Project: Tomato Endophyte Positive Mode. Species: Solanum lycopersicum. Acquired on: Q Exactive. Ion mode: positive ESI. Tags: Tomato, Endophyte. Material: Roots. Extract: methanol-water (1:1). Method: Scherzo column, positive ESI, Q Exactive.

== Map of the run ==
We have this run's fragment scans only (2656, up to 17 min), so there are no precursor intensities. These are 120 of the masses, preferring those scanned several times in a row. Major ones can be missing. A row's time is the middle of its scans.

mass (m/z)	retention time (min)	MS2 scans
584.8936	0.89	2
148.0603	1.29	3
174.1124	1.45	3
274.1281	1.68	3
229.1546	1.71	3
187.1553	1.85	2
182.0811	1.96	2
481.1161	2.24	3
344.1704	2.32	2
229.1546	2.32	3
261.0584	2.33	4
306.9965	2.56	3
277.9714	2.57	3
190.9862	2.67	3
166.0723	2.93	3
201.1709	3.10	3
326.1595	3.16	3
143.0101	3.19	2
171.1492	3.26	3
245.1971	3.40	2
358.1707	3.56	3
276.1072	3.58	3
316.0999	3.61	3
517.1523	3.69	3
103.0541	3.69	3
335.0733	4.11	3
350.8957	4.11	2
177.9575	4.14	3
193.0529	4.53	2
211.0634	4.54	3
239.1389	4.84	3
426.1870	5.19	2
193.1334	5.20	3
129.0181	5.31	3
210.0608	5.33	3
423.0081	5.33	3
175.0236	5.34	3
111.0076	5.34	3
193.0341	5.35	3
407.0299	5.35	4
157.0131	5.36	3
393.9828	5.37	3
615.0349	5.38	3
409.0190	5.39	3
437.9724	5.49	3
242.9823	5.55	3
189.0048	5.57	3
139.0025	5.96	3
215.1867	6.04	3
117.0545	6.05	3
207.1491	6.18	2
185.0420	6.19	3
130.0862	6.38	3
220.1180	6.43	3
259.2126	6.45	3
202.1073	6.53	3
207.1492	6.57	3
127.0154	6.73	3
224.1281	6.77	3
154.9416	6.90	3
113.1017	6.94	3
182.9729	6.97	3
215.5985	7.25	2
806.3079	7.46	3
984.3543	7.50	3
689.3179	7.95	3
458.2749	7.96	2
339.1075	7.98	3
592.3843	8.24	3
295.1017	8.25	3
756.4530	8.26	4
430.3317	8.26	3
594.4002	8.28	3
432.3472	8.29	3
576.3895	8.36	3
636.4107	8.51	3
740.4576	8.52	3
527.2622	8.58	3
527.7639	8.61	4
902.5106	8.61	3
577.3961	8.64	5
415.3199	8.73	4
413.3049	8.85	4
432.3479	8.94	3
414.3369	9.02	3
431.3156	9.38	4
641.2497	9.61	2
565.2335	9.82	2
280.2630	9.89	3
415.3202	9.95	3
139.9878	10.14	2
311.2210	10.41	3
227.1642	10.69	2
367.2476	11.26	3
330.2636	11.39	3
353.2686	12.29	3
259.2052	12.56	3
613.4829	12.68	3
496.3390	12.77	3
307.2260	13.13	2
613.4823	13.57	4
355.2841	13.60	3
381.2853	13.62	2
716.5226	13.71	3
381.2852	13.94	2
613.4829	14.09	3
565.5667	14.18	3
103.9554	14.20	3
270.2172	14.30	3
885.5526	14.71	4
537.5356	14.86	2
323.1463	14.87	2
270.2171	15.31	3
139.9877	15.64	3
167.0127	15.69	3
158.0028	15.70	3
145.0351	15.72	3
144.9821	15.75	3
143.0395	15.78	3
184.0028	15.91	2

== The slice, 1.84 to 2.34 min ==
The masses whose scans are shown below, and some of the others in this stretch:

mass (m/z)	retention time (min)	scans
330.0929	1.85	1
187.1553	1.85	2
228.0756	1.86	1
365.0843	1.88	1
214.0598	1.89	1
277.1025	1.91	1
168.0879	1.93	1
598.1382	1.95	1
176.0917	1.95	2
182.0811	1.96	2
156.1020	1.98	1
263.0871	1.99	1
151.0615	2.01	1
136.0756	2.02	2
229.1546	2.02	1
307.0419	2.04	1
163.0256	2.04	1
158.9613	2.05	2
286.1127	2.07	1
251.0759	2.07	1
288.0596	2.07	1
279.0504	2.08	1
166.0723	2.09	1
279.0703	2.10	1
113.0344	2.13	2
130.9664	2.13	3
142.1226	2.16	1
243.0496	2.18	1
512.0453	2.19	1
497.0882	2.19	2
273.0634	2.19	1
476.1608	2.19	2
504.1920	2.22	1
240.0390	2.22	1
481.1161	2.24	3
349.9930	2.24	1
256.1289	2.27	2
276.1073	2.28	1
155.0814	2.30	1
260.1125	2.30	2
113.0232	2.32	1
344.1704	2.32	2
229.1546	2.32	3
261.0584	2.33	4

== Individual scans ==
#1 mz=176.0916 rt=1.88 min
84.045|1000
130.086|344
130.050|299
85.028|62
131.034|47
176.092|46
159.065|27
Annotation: [M+H]+ of C7H13NO4, probably Poly(gamma-ethyl L-glutamate), CCOC(=O)CCC(N)C(=O)O. (p = 0.77). Class: Carboxylic acids and derivatives.
Annotated peaks:
84.045: C4H6NO+ loss of C3H8O3
85.028: C4H5O2+ loss of C3H9NO2
130.050: C5H8NO3+ loss of C2H6O
130.086: C6H12NO2+ loss of CH2O2
131.034: C5H7O4+ loss of C2H7N
176.092: C7H14NO4+ precursor
Candidates for C7H13NO4 [M+H]+, with the chance of each:
Poly(gamma-ethyl L-glutamate), CCOC(=O)CCC(N)C(=O)O, p=77%
something else, p=23%

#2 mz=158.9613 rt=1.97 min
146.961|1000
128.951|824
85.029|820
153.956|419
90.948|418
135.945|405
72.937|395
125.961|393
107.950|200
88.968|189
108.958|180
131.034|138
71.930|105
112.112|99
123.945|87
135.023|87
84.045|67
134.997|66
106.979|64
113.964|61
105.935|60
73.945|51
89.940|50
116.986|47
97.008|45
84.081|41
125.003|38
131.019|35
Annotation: Likely salt cluster ion. (p = 0.80)

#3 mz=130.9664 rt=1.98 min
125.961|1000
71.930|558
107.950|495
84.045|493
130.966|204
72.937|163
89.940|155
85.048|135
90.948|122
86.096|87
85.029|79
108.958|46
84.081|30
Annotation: Likely inorganic or metal-containing ion. (p = 0.80)

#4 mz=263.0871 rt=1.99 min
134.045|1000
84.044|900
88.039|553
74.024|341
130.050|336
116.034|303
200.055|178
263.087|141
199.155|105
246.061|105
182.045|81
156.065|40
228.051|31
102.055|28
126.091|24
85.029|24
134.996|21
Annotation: [M+H]+ of C9H14N2O7; best candidate, uncertain: Glutamylaspartate, NC(CCC(=O)NC(CC(=O)O)C(=O)O)C(=O)O. (p = 0.67). Class: Carboxylic acids and derivatives.
Annotated peaks:
74.024: C2H4NO2+
84.044: C4H6NO+
88.039: C3H6NO2+
116.034: C4H6NO3+
130.050: C5H8NO3+
134.045: C4H8NO4+
182.045: C8H8NO4+
200.055: C8H10NO5+ loss of CH5NO2
246.061: C9H12NO7+ loss of NH3
263.087: C9H15N2O7+ precursor
Candidates for C9H14N2O7 [M+H]+, with the chance of each:
Glutamylaspartate, NC(CCC(=O)NC(CC(=O)O)C(=O)O)C(=O)O, p=67%
something else, p=33%

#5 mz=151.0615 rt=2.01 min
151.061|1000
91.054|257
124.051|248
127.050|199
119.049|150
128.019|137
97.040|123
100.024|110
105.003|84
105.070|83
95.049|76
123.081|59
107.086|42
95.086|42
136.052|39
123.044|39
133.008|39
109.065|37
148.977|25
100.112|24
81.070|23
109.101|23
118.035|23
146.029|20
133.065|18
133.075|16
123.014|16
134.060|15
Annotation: Likely formula C6H6N4O ([M+H]+, ion C6H7N4O+).

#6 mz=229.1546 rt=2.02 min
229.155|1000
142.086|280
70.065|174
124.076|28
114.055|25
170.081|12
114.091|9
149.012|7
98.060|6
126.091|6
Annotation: [M]+ of C11H21N2O3; best candidate, uncertain: Tmap, CC(C(=O)N1CCCC1C(=O)[O-])[N+](C)(C)C. (p = 0.69). Class: Carboxylic acids and derivatives.
Annotated peaks:
70.065: C4H8N+
114.055: C5H8NO2+
124.076: C7H10NO+
142.086: C7H12NO2+ loss of C4H9NO
170.081: C8H12NO3+ loss of C3H9N
229.155: C11H21N2O3+ precursor
Candidates for C11H20N2O3 [M]+, with the chance of each:
Tmap, CC(C(=O)N1CCCC1C(=O)[O-])[N+](C)(C)C, p=69%
something else, p=31%

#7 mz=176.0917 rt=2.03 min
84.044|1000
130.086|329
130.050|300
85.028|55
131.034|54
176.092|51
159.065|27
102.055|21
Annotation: [M+H]+ of C7H13NO4, probably Poly(gamma-ethyl L-glutamate), CCOC(=O)CCC(N)C(=O)O. (p = 0.77). Class: Carboxylic acids and derivatives.
Annotated peaks:
84.044: C4H6NO+ loss of C3H8O3
85.028: C4H5O2+ loss of C3H9NO2
130.050: C5H8NO3+ loss of C2H6O
130.086: C6H12NO2+ loss of CH2O2
131.034: C5H7O4+ loss of C2H7N
176.092: C7H14NO4+ precursor
Candidates for C7H13NO4 [M+H]+, with the chance of each:
Poly(gamma-ethyl L-glutamate), CCOC(=O)CCC(N)C(=O)O, p=77%
something else, p=23%

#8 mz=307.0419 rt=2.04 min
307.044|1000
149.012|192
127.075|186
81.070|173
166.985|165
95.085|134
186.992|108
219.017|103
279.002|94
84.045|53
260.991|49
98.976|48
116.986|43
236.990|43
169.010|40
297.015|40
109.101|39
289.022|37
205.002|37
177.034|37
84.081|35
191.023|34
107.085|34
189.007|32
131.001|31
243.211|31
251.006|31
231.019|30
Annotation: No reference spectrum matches. Formula: undetermined. Low-mass fragments fit 95.085 C7H11+, 84.081 C5H10N+, 84.045 C4H6NO+, 81.070 C6H9+. Often a marker: 84.081 (lysine or pipecolate immonium), 84.045 (glutamate or glutamine fragment); isomers are possible.

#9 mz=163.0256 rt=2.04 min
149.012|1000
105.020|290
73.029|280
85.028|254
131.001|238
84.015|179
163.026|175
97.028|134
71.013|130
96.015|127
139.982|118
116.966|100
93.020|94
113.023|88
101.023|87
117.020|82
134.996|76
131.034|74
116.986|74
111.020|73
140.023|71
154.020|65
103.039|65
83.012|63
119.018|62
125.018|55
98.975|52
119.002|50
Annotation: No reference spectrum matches. Formula: undetermined. Low-mass fragments fit 113.023 C5H5O3+, 101.023 C4H5O3+, 97.028 C5H5O2+, 85.028 C4H5O2+, 83.012 C4H3O2+, 73.029 C3H5O2+, 71.013 C3H3O2+.

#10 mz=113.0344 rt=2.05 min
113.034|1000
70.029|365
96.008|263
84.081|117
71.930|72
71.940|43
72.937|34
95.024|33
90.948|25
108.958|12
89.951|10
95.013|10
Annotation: [M+H]+ of C4H4N2O2, probably Uracil, O=c1cc[nH]c(=O)[nH]1. A better scan would help confirm this. (p = 0.80).
Annotated peaks:
70.029: C3H4NO+ loss of HNCO
95.024: C4H3N2O+ loss of H2O
96.008: C4H2NO2+ loss of NH3
113.034: C4H5N2O2+ precursor
Candidates for C4H4N2O2 [M+H]+, with the chance of each:
Uracil, O=c1cc[nH]c(=O)[nH]1, p=80%
something else, p=20%

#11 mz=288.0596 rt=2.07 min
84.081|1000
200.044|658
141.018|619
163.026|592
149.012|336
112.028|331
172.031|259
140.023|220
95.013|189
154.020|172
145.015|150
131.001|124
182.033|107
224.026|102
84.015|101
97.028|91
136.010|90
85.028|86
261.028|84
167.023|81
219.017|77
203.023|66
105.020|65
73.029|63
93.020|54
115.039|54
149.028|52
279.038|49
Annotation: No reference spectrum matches. Formula: undetermined. Neutral losses: C6H8O6 to 112.028. Low-mass fragments fit 115.039 C5H7O3+, 97.028 C5H5O2+, 95.013 C5H3O2+, 85.028 C4H5O2+, 84.081 C5H10N+, 73.029 C3H5O2+. Often a marker: 84.081 (lysine or pipecolate immonium); isomers are possible.

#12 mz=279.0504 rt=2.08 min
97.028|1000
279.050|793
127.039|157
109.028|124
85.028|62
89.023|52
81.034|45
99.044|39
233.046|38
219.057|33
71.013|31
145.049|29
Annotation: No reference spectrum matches. Ranked ion formulas (unconfirmed): C13H11O7+ 0.89. If right, neutral C13H10O7, [M+H]+. Under C13H11O7+: assigned ions: 127.039 C6H7O3+, 109.028 C6H5O2+, 97.028 C5H5O2+, 89.023 C3H5O3+, 85.028 C4H5O2+, 81.034 C5H5O+.

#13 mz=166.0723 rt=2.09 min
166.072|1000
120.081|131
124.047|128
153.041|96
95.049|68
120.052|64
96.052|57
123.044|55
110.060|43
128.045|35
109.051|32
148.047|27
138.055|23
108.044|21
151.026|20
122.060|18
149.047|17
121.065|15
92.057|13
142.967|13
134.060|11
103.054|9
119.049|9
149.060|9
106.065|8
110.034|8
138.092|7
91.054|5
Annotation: Likely formula C6H7N5O ([M+H]+, ion C6H8N5O+).

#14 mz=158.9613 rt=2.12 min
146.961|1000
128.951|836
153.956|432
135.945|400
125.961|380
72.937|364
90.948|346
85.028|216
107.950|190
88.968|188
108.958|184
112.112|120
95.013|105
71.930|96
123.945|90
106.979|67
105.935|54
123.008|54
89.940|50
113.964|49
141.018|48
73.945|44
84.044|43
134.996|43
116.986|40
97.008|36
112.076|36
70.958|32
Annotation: Likely salt cluster ion. (p = 0.80)

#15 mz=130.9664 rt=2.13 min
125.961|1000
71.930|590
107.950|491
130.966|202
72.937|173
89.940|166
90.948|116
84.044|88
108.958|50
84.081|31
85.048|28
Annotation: Likely inorganic or metal-containing ion. (p = 0.80)

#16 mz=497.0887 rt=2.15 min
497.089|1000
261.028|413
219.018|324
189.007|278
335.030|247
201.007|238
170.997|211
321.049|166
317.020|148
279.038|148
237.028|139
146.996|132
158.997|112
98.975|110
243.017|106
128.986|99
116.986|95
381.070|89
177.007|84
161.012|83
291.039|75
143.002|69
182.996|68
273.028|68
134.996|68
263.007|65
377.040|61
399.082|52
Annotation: Tentative composition C16H26KO15+. Another ion of the same compound would help confirm this. Some main peaks are unassigned, so the spectrum may be mixed.

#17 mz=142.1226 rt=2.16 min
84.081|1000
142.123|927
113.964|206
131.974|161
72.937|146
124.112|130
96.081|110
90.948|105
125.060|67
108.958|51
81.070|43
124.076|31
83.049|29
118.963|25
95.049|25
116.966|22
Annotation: Likely formula C8H15NO ([M+H]+, ion C8H16NO+). (p = 0.72).
Annotated peaks:
81.070: C6H9+ loss of C2H7NO
84.081: C5H10N+ loss of C3H6O
96.081: C6H10N+ loss of C2H6O
124.112: C8H14N+ loss of H2O
142.123: C8H16NO+ precursor
Candidates for C8H15NO [M+H]+, with the chance of each:
Hygrine, CC(=O)CC1CCCN1C, p=25%
Pelletierine, CC(=O)CC1CCCCN1, p=10%
something else, p=65%

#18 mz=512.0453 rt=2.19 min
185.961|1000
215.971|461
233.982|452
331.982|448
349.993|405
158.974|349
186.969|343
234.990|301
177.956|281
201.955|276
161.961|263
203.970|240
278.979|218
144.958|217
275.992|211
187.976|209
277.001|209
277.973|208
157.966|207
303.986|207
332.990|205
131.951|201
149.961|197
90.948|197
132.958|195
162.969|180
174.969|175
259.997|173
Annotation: Likely inorganic or metal-containing ion. (p = 0.80)

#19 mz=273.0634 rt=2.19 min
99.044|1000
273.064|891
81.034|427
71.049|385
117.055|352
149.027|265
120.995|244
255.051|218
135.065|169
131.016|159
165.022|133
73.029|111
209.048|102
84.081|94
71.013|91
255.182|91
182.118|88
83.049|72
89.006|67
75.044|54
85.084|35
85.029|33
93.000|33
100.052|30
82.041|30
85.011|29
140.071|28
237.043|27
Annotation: Likely formula C8H16O8S ([M+H]+, ion C8H17O8S+). (p = 0.94). Class: Organooxygen compounds.
Annotated peaks:
71.013: C3H3O2+
71.049: C4H7O+
73.029: C3H5O2+
75.044: C3H7O2+
81.034: C5H5O+
83.049: C5H7O+
89.006: C3H5OS+
99.044: C5H7O2+
117.055: C5H9O3+
120.995: C3H5O3S+
131.016: C5H7O2S+
135.065: C5H11O4+
149.027: C5H9O3S+
165.022: C5H9O4S+
209.048: C7H13O5S+ loss of CH2O2 + H2O
273.064: C8H17O8S+ precursor
Candidates for C8H16O8S [M+H]+, with the chance of each:
O=C(O)C(O)CS(=O)CC(O)C(O)C(O)CO (in silico), p=17%
something else, p=83%

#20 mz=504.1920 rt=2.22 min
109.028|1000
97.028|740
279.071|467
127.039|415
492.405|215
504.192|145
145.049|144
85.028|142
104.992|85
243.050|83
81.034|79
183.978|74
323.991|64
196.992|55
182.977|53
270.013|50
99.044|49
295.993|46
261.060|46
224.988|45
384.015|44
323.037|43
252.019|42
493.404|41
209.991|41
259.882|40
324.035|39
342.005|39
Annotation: Likely formula C18H30O15 ([M+NH4]+, ion C18H34NO15+). (p = 0.86).
Annotated peaks:
81.034: C5H5O+
85.028: C4H5O2+
97.028: C5H5O2+
99.044: C5H7O2+
109.028: C6H5O2+
127.039: C6H7O3+
145.049: C6H9O4+
243.050: C10H11O7+
261.060: C10H13O8+
279.071: C10H15O9+
504.192: C18H34NO15+ precursor

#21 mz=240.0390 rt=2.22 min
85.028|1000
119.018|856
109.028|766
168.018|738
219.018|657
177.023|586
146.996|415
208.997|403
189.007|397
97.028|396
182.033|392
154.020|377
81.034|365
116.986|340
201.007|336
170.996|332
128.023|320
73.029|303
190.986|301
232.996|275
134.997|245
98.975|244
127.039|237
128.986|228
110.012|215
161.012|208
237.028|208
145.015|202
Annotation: Probably not a sample metabolite as such: calcium adduct ion, CaC6H13N2O4Na+. (p = 0.69)

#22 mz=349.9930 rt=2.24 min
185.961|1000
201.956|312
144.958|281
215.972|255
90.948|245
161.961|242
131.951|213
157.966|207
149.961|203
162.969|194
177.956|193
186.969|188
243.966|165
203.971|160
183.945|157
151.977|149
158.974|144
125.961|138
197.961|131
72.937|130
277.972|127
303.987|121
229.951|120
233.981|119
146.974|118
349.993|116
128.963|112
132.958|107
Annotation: Likely inorganic or metal-containing ion. (p = 0.80)

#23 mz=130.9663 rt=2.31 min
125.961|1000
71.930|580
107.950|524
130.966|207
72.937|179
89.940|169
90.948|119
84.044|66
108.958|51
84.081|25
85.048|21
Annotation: Likely inorganic or metal-containing ion. (p = 0.80)

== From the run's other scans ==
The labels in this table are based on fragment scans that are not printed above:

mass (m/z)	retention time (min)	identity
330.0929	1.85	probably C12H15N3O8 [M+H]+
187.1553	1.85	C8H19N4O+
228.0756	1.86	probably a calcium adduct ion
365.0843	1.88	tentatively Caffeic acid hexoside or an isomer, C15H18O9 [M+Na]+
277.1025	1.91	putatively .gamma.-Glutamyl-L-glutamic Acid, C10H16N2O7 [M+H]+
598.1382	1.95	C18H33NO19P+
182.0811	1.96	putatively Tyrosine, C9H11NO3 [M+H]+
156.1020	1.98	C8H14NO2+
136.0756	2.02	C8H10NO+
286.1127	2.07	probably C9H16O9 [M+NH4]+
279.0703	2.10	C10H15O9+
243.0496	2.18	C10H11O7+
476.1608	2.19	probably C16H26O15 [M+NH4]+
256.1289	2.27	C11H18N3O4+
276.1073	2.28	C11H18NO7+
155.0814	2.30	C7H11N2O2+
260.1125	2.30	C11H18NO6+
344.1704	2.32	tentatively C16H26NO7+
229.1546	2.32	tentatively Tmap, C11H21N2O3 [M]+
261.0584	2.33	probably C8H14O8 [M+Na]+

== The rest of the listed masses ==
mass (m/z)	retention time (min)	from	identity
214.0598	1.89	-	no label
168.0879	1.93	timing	probably [M+NH4]+ of the molecule that gives 151.0615 (C6H6N4O)
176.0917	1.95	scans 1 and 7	likely Poly(gamma-ethyl L-glutamate), C7H13NO4 [M+H]+
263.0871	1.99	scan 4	tentatively Glutamylaspartate, C9H14N2O7 [M+H]+
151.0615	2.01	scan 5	probably C6H6N4O [M+H]+
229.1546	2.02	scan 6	tentatively Tmap, C11H21N2O3 [M]+
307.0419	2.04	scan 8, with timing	probably [M+K]+ of the molecule that gives 286.1127 (C9H16O9)
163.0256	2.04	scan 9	no label
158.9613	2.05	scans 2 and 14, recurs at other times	probably a salt cluster ion (perhaps background, or a peak's tail)
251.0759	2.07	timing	probably [M+H-H2O]+ of the molecule that gives 286.1127 (C9H16O9)
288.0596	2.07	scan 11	no label
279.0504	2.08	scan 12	no label
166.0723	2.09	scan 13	probably C6H7N5O [M+H]+
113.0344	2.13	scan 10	likely Uracil, C4H4N2O2 [M+H]+
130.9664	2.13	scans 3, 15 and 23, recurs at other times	probably an inorganic or metal-containing ion (perhaps background, or a peak's tail)
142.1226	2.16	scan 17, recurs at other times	probably C8H15NO [M+H]+ (perhaps background, or a peak's tail)
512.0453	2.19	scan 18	probably an inorganic or metal-containing ion
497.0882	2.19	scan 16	tentatively C16H26KO15+ (the spectrum may be mixed)
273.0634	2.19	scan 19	probably C8H16O8S [M+H]+
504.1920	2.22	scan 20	probably C18H30O15 [M+NH4]+
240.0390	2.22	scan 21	probably a calcium adduct ion
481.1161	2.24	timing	probably [M+Na]+ of the molecule that gives 476.1608 (C16H26O15)
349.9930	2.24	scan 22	probably an inorganic or metal-containing ion
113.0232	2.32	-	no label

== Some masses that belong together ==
- At 2.01 min, 2 masses probably come from one molecule, C6H6N4O: 151.0615 [M+H]+ and 168.0879 [M+NH4]+.
- At 2.07 min, 3 masses probably come from one molecule, C9H16O9: 286.1127 [M+NH4]+, 307.0419 [M+K]+ and 251.0759 [M+H-H2O]+.
- At 2.19 min, 2 masses probably come from one molecule, C16H26O15: 476.1608 [M+NH4]+ and 481.1161 [M+Na]+.